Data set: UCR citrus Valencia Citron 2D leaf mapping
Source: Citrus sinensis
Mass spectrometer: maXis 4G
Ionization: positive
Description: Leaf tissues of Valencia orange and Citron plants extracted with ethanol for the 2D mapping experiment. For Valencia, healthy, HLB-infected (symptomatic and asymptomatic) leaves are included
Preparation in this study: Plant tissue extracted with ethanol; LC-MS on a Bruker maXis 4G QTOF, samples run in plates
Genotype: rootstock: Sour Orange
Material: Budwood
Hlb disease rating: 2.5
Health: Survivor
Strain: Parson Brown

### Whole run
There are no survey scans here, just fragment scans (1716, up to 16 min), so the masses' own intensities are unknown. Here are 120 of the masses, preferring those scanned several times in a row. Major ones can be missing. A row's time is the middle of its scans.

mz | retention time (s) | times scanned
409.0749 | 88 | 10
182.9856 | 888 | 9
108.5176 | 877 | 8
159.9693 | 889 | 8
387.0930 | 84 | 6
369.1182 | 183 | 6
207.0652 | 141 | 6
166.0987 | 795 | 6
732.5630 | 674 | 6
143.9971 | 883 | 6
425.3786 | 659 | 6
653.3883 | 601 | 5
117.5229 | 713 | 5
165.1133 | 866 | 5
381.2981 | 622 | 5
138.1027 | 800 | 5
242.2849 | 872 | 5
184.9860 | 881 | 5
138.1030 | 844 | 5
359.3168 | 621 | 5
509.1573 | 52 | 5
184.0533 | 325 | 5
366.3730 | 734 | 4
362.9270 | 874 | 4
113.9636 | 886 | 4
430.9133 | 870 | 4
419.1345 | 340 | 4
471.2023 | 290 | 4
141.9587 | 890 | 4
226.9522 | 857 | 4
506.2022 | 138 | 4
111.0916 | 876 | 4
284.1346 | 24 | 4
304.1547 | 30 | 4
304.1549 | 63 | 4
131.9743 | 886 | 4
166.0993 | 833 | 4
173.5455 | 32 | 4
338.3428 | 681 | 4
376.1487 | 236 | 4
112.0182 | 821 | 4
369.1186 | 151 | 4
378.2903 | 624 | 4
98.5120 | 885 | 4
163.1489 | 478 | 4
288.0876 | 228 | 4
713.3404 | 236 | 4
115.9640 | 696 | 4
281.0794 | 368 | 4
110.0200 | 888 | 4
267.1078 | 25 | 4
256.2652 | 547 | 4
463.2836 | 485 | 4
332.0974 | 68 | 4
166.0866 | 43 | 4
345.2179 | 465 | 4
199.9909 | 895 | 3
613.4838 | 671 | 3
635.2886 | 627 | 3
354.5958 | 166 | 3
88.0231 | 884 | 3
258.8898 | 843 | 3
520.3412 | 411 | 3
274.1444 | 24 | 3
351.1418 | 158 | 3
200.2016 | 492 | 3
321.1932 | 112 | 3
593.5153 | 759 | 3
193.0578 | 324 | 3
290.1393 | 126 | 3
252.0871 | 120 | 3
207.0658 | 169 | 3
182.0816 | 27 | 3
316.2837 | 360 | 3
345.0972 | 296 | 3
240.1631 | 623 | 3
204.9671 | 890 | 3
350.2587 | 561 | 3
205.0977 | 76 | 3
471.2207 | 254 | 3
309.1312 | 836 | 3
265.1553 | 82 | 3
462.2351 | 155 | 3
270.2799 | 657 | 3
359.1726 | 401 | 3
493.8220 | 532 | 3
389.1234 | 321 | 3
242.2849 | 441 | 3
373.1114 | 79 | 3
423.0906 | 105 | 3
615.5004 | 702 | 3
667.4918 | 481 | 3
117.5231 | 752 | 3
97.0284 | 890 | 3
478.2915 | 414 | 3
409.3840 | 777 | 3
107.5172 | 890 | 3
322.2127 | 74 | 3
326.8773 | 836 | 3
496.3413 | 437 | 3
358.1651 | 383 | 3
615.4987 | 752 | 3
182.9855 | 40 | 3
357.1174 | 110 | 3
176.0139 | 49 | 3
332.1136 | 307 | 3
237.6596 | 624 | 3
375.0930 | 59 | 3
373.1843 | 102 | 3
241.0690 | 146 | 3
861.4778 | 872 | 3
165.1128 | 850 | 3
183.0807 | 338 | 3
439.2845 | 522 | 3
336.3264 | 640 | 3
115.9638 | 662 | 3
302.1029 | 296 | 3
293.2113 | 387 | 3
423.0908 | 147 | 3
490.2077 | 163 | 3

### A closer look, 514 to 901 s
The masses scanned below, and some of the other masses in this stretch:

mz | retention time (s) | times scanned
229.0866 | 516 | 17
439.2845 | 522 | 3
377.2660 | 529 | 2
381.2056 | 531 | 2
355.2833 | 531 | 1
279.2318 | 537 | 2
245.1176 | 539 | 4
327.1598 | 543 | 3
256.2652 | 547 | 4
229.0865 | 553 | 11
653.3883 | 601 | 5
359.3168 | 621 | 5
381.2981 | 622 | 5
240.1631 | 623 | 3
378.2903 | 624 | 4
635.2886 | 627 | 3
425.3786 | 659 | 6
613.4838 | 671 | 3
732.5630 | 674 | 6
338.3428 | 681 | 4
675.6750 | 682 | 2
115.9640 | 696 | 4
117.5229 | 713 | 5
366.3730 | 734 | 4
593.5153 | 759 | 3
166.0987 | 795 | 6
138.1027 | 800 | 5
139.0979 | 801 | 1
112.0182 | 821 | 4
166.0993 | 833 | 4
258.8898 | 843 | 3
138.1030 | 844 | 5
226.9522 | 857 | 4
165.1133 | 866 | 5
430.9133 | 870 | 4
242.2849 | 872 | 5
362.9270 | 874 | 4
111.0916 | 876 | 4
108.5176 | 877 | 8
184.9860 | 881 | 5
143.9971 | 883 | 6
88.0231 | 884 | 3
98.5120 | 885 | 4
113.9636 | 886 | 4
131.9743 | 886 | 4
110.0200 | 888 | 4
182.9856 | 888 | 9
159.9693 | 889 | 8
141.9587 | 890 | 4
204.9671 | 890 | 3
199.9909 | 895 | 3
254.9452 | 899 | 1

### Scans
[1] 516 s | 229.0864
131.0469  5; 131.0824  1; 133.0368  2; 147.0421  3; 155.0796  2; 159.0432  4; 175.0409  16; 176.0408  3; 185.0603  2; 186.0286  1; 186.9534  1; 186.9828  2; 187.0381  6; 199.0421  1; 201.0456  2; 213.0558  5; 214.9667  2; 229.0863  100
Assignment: The ion is C14H13O3+.

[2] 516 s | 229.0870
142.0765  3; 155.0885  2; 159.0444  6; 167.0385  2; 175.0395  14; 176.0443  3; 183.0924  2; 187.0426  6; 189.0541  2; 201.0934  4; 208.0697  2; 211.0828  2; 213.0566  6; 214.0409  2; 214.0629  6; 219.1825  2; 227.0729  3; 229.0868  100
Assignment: The ion is C14H13O3+.

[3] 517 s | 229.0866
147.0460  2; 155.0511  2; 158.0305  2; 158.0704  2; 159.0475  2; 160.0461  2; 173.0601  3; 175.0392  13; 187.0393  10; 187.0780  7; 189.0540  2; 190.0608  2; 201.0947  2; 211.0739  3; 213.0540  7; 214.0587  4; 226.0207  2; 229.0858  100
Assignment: The ion is C14H13O3+.

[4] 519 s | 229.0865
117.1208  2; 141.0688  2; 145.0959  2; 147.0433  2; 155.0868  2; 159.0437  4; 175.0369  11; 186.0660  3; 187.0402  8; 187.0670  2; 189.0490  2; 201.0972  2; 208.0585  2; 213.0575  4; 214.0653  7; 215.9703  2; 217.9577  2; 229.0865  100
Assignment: The ion is C14H13O3+.

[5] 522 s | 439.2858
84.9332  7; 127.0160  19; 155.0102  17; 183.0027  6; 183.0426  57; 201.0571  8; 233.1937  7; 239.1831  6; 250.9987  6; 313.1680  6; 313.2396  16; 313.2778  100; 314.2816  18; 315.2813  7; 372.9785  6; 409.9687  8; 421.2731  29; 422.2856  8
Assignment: Tentative composition C21H44O7P+. A better scan would help confirm this.
Peak formulas, by exact mass: 127.0160 C2H8O4P+; 155.0102 C3H8O5P+; 313.2396 C18H33O4+; 421.2731 C21H42O6P+
Ranked candidates for C21H43O7P [M+H]+: CCCCCCCCCCCCCCCC(=O)OCC(O)COP(=O)(O)OCC (0.35); CCCCCCCCCCCCCCCC(=O)OCC(O)COP(=O)(OC)OC (0.12); something else (0.53)

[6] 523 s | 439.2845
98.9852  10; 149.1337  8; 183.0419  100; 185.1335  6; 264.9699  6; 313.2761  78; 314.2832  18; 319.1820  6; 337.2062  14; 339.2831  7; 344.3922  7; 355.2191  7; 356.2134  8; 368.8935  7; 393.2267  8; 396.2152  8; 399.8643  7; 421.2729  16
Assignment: Tentatively CCCCCCCCCCCCCCCC(=O)OCC(O)COP(=O)(O)OCC or a related isomer (C21H43O7P, [M+H]+). A better scan would help confirm this.
Peak formulas, by exact mass: 98.9852 H4O4P+; 149.1337 C11H17+; 183.0419 C5H12O5P+; 185.1335 C14H17+; 313.2761 C19H37O3+; 421.2729 C21H42O6P+

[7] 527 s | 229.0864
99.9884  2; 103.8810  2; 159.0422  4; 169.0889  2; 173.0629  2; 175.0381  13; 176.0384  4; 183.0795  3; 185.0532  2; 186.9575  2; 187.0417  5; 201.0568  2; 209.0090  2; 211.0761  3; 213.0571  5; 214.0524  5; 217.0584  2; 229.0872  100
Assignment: The ion is C14H13O3+.

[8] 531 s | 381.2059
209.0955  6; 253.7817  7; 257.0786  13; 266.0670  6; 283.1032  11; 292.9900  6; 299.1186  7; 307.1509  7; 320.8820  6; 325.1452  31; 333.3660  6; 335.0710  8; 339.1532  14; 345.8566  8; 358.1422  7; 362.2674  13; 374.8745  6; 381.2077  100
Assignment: Tentative composition C24H29O4+. A better scan would help confirm this.

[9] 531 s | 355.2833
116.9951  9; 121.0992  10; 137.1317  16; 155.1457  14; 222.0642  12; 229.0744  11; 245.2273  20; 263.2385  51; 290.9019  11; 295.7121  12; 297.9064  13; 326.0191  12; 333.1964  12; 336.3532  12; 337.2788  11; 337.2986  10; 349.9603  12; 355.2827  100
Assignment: Tentatively the lipid MG 18:2 (C21H38O4, [M+H]+).

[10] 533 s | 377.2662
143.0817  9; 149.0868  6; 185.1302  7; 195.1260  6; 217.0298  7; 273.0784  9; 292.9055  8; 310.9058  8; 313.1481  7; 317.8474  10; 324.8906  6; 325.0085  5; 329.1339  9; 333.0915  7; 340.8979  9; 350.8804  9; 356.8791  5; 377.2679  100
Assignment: Appears at about the same time as scan 9, and together they fit one molecule, C21H38O4, as [M+H]+ there and [M+Na]+ here. That would make the ion C21H38NaO4+.

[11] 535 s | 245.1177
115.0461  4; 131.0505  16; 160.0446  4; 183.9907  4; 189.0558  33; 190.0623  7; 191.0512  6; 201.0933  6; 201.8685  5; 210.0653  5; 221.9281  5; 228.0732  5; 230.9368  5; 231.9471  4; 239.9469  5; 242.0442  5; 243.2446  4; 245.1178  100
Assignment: Tentatively Osthole, COc1ccc2ccc(=O)oc2c1CC=C(C)C or a related isomer (C15H16O3, [M+H]+).

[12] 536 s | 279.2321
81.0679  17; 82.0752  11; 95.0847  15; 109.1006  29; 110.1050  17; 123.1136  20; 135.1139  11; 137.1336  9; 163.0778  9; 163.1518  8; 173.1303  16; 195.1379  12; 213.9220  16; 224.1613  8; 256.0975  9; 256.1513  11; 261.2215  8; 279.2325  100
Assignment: The ion is C18H31O2+.

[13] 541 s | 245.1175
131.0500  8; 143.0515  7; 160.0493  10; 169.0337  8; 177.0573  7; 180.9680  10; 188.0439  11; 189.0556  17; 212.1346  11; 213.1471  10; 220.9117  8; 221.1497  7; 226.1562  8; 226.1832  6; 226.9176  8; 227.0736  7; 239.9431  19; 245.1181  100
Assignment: Tentative composition C15H17O3+. A better scan would help confirm this.

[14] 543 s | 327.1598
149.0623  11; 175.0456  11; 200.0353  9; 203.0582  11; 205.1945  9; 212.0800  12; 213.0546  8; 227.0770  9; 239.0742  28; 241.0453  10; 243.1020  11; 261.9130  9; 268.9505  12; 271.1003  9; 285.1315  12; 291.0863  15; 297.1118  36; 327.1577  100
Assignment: Tentative composition C20H23O4+.

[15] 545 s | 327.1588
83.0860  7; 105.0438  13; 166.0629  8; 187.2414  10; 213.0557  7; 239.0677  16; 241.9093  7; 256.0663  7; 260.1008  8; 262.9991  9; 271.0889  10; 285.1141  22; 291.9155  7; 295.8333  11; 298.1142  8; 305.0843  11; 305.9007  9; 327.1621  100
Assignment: Tentative composition C20H23O4+.

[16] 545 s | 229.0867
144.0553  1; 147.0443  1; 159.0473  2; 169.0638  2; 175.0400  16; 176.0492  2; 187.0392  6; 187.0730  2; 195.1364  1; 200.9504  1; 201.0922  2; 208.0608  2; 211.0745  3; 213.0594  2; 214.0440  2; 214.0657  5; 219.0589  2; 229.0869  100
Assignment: C14H13O3+; most likely C14H12O3 as [M+H]+. No structure assigned. Likely class: Coumarins and derivatives.
Peak formulas, by exact mass: 147.0443 C9H7O2+; 169.0638 C12H9O+; 175.0400 C10H7O3+; 187.0392 C11H7O3+; 201.0922 C13H13O2+; 211.0745 C14H11O2+; 229.0869 C14H13O3+ (precursor)
Ranked candidates: Seselin, CC1(C)C=Cc2c(ccc3ccc(=O)oc23)O1 as [M+H]+ (0.24); 2,2-dimethylpyrano[2,3-b]chromen-5-one, CC1(C)C=Cc2c(oc3ccccc3c2=O)O1 as [M+H]+ (0.09); Marmesin, CC(C)(O)C1Cc2cc3ccc(=O)oc3cc2O1 as [M+H-H2O]+ (0.09); 2,2-dimethylpyrano[3,2-c]chromen-5-one, CC1(C)C=Cc2c(c3ccccc3oc2=O)O1 as [M+H]+ (0.06); something else (0.52)

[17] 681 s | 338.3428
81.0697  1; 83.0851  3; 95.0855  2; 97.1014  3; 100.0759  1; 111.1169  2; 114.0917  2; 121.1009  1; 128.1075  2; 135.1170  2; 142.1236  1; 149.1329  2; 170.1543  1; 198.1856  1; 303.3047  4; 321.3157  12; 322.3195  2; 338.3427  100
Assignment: FA 22:1 amide, C22H43NO, [M+H]+ (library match). Class: fatty acid amide.
Peak formulas, by exact mass: 81.0697 C6H9+; 83.0851 C6H11+; 95.0855 C7H11+; 97.1014 C7H13+; 100.0759 C5H10NO+; 111.1169 C8H15+; 114.0917 C6H12NO+; 121.1009 C9H13+; 128.1075 C7H14NO+; 135.1170 C10H15+; 142.1236 C8H16NO+; 149.1329 C11H17+; 170.1543 C10H20NO+; 198.1856 C12H24NO+; 303.3047 C22H39+; 321.3157 C22H41O+; 338.3427 C22H44NO+ (precursor)

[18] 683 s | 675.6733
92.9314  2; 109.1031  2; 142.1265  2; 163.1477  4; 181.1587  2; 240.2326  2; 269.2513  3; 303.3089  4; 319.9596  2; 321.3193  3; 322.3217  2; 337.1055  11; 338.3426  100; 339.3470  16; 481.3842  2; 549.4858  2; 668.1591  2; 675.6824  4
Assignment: Comes out with scan 17, and the two masses fit one molecule, C22H43NO, as [M+H]+ there and [2M+H]+ here. Tentatively the lipid FA 22:1 amide (C22H43NO, [2M+H]+). Another ion of the same compound would help confirm this.
Peak formulas, by exact mass: 163.1477 C12H19+; 338.3426 C22H44NO+; 675.6824 C44H87N2O2+ (precursor)

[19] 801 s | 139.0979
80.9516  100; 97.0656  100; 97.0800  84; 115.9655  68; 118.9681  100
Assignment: Tentative composition C6H11N4+.

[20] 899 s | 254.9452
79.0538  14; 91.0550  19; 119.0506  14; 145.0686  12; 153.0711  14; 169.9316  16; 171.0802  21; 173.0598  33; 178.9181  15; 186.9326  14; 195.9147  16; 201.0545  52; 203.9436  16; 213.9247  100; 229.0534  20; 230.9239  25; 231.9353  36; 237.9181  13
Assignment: Precursor loses NH3 to 237.9181.

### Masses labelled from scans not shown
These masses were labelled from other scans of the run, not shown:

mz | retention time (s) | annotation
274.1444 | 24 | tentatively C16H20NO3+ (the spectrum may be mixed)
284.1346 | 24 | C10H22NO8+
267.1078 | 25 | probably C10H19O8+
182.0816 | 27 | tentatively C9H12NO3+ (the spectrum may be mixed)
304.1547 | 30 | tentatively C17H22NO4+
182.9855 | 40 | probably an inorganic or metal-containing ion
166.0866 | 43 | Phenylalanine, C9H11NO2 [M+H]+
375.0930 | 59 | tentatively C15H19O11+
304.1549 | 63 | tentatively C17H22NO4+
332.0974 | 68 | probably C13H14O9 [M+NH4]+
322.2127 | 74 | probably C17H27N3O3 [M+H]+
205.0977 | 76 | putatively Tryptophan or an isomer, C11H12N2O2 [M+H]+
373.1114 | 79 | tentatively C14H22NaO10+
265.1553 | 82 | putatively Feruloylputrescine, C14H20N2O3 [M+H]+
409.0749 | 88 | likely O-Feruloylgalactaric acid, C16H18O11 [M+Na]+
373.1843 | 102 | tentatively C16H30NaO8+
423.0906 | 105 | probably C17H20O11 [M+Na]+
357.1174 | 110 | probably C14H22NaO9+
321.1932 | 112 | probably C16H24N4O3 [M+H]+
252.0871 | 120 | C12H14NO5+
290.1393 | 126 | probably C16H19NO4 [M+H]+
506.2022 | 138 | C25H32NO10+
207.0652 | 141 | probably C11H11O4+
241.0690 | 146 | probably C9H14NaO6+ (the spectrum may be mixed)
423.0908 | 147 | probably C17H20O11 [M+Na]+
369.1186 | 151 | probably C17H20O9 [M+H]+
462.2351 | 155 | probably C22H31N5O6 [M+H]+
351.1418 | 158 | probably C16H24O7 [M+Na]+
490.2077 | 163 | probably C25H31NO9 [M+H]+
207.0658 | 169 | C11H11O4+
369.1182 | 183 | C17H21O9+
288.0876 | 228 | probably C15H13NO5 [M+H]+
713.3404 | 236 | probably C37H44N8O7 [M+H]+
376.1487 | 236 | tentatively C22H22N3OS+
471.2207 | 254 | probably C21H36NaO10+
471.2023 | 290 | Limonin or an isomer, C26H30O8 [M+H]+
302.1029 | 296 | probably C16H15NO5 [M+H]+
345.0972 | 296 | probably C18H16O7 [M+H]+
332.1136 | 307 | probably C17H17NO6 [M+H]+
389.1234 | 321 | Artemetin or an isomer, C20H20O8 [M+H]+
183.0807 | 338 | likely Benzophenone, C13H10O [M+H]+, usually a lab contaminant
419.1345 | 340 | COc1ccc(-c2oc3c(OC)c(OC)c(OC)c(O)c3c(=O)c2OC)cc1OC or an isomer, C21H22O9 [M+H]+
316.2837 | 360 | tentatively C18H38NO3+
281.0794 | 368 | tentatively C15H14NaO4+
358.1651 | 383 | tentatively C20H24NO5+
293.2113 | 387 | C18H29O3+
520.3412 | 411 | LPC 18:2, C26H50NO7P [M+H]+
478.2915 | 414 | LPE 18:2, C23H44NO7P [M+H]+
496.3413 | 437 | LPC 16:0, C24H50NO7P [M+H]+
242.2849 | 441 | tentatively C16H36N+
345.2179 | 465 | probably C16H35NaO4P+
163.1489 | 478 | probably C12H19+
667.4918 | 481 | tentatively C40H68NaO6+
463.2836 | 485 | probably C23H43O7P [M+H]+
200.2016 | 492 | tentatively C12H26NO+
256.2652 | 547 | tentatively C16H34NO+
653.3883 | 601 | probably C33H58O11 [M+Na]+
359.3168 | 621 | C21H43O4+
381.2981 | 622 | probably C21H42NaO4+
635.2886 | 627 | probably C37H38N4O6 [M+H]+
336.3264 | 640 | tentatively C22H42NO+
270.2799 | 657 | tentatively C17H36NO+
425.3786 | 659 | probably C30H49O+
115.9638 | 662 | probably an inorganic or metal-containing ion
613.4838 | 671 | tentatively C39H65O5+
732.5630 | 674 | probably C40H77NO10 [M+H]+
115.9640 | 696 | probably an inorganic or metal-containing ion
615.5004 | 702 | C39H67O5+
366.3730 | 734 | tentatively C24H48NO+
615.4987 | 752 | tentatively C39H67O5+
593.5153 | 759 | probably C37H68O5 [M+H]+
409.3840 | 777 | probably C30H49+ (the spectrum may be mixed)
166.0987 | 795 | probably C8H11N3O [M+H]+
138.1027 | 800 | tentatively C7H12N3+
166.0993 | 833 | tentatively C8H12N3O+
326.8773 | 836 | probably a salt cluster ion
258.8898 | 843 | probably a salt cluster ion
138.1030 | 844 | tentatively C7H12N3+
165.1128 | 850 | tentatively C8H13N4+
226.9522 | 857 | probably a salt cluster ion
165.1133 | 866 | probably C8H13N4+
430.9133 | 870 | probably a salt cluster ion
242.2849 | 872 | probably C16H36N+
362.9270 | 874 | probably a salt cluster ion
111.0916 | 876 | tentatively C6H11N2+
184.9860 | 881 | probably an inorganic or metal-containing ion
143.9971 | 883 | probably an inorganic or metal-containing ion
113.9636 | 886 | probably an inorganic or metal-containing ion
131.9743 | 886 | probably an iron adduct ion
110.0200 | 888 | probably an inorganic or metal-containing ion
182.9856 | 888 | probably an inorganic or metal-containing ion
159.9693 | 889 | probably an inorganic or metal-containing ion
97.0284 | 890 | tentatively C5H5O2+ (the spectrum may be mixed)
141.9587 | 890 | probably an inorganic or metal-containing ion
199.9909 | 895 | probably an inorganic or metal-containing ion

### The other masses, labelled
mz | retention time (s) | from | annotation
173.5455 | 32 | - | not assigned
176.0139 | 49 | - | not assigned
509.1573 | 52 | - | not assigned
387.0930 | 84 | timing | probably [M+H]+ of the molecule that gives 409.0749 (likely O-Feruloylgalactaric acid)
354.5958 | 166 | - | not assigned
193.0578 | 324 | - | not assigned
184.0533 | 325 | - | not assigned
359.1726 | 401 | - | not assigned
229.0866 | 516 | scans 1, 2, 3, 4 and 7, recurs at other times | probably C14H13O3+ (perhaps background, or a peak's tail)
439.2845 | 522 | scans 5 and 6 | tentatively CCCCCCCCCCCCCCCC(=O)OCC(O)COP(=O)(O)OCC or an isomer, C21H43O7P [M+H]+
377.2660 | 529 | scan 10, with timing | probably [M+Na]+ of the molecule that gives 355.2833 (tentatively MG 18:2)
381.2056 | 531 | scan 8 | tentatively C24H29O4+
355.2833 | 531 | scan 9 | tentatively MG 18:2, C21H38O4 [M+H]+
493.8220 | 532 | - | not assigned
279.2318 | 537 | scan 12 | probably C18H31O2+
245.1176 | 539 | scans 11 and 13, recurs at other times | tentatively Osthole or an isomer, C15H16O3 [M+H]+ (perhaps background, or a peak's tail)
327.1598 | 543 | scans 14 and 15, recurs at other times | tentatively C20H23O4+ (perhaps background, or a peak's tail)
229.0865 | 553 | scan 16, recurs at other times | probably C14H12O3 [M+H]+ (perhaps background, or a peak's tail)
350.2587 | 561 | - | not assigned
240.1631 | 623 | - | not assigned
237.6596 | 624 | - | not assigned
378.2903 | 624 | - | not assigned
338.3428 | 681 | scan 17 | putatively FA 22:1 amide, C22H43NO [M+H]+, usually a lab contaminant
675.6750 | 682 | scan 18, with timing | probably [2M+H]+ of the molecule that gives 338.3428 (putatively FA 22:1 amide), usually a lab contaminant
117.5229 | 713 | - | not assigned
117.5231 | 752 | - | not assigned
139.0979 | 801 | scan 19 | tentatively C6H11N4+
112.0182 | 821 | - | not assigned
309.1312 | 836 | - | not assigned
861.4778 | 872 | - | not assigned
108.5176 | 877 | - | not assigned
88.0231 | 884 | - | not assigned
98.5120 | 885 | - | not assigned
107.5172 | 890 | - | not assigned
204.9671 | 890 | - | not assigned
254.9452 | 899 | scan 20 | not assigned

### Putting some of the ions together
- At 88 s, 2 masses probably come from one molecule, likely O-Feruloylgalactaric acid (C16H18O11): 409.0749 [M+Na]+ and 387.0930 [M+H]+.
- At 531 s, 2 masses probably come from one molecule, tentatively MG 18:2 (C21H38O4): 355.2833 [M+H]+ and 377.2660 [M+Na]+.
- At 681 s, 2 masses probably come from one molecule, putatively FA 22:1 amide (C22H43NO), usually a lab contaminant: 338.3428 [M+H]+ and 675.6750 [2M+H]+.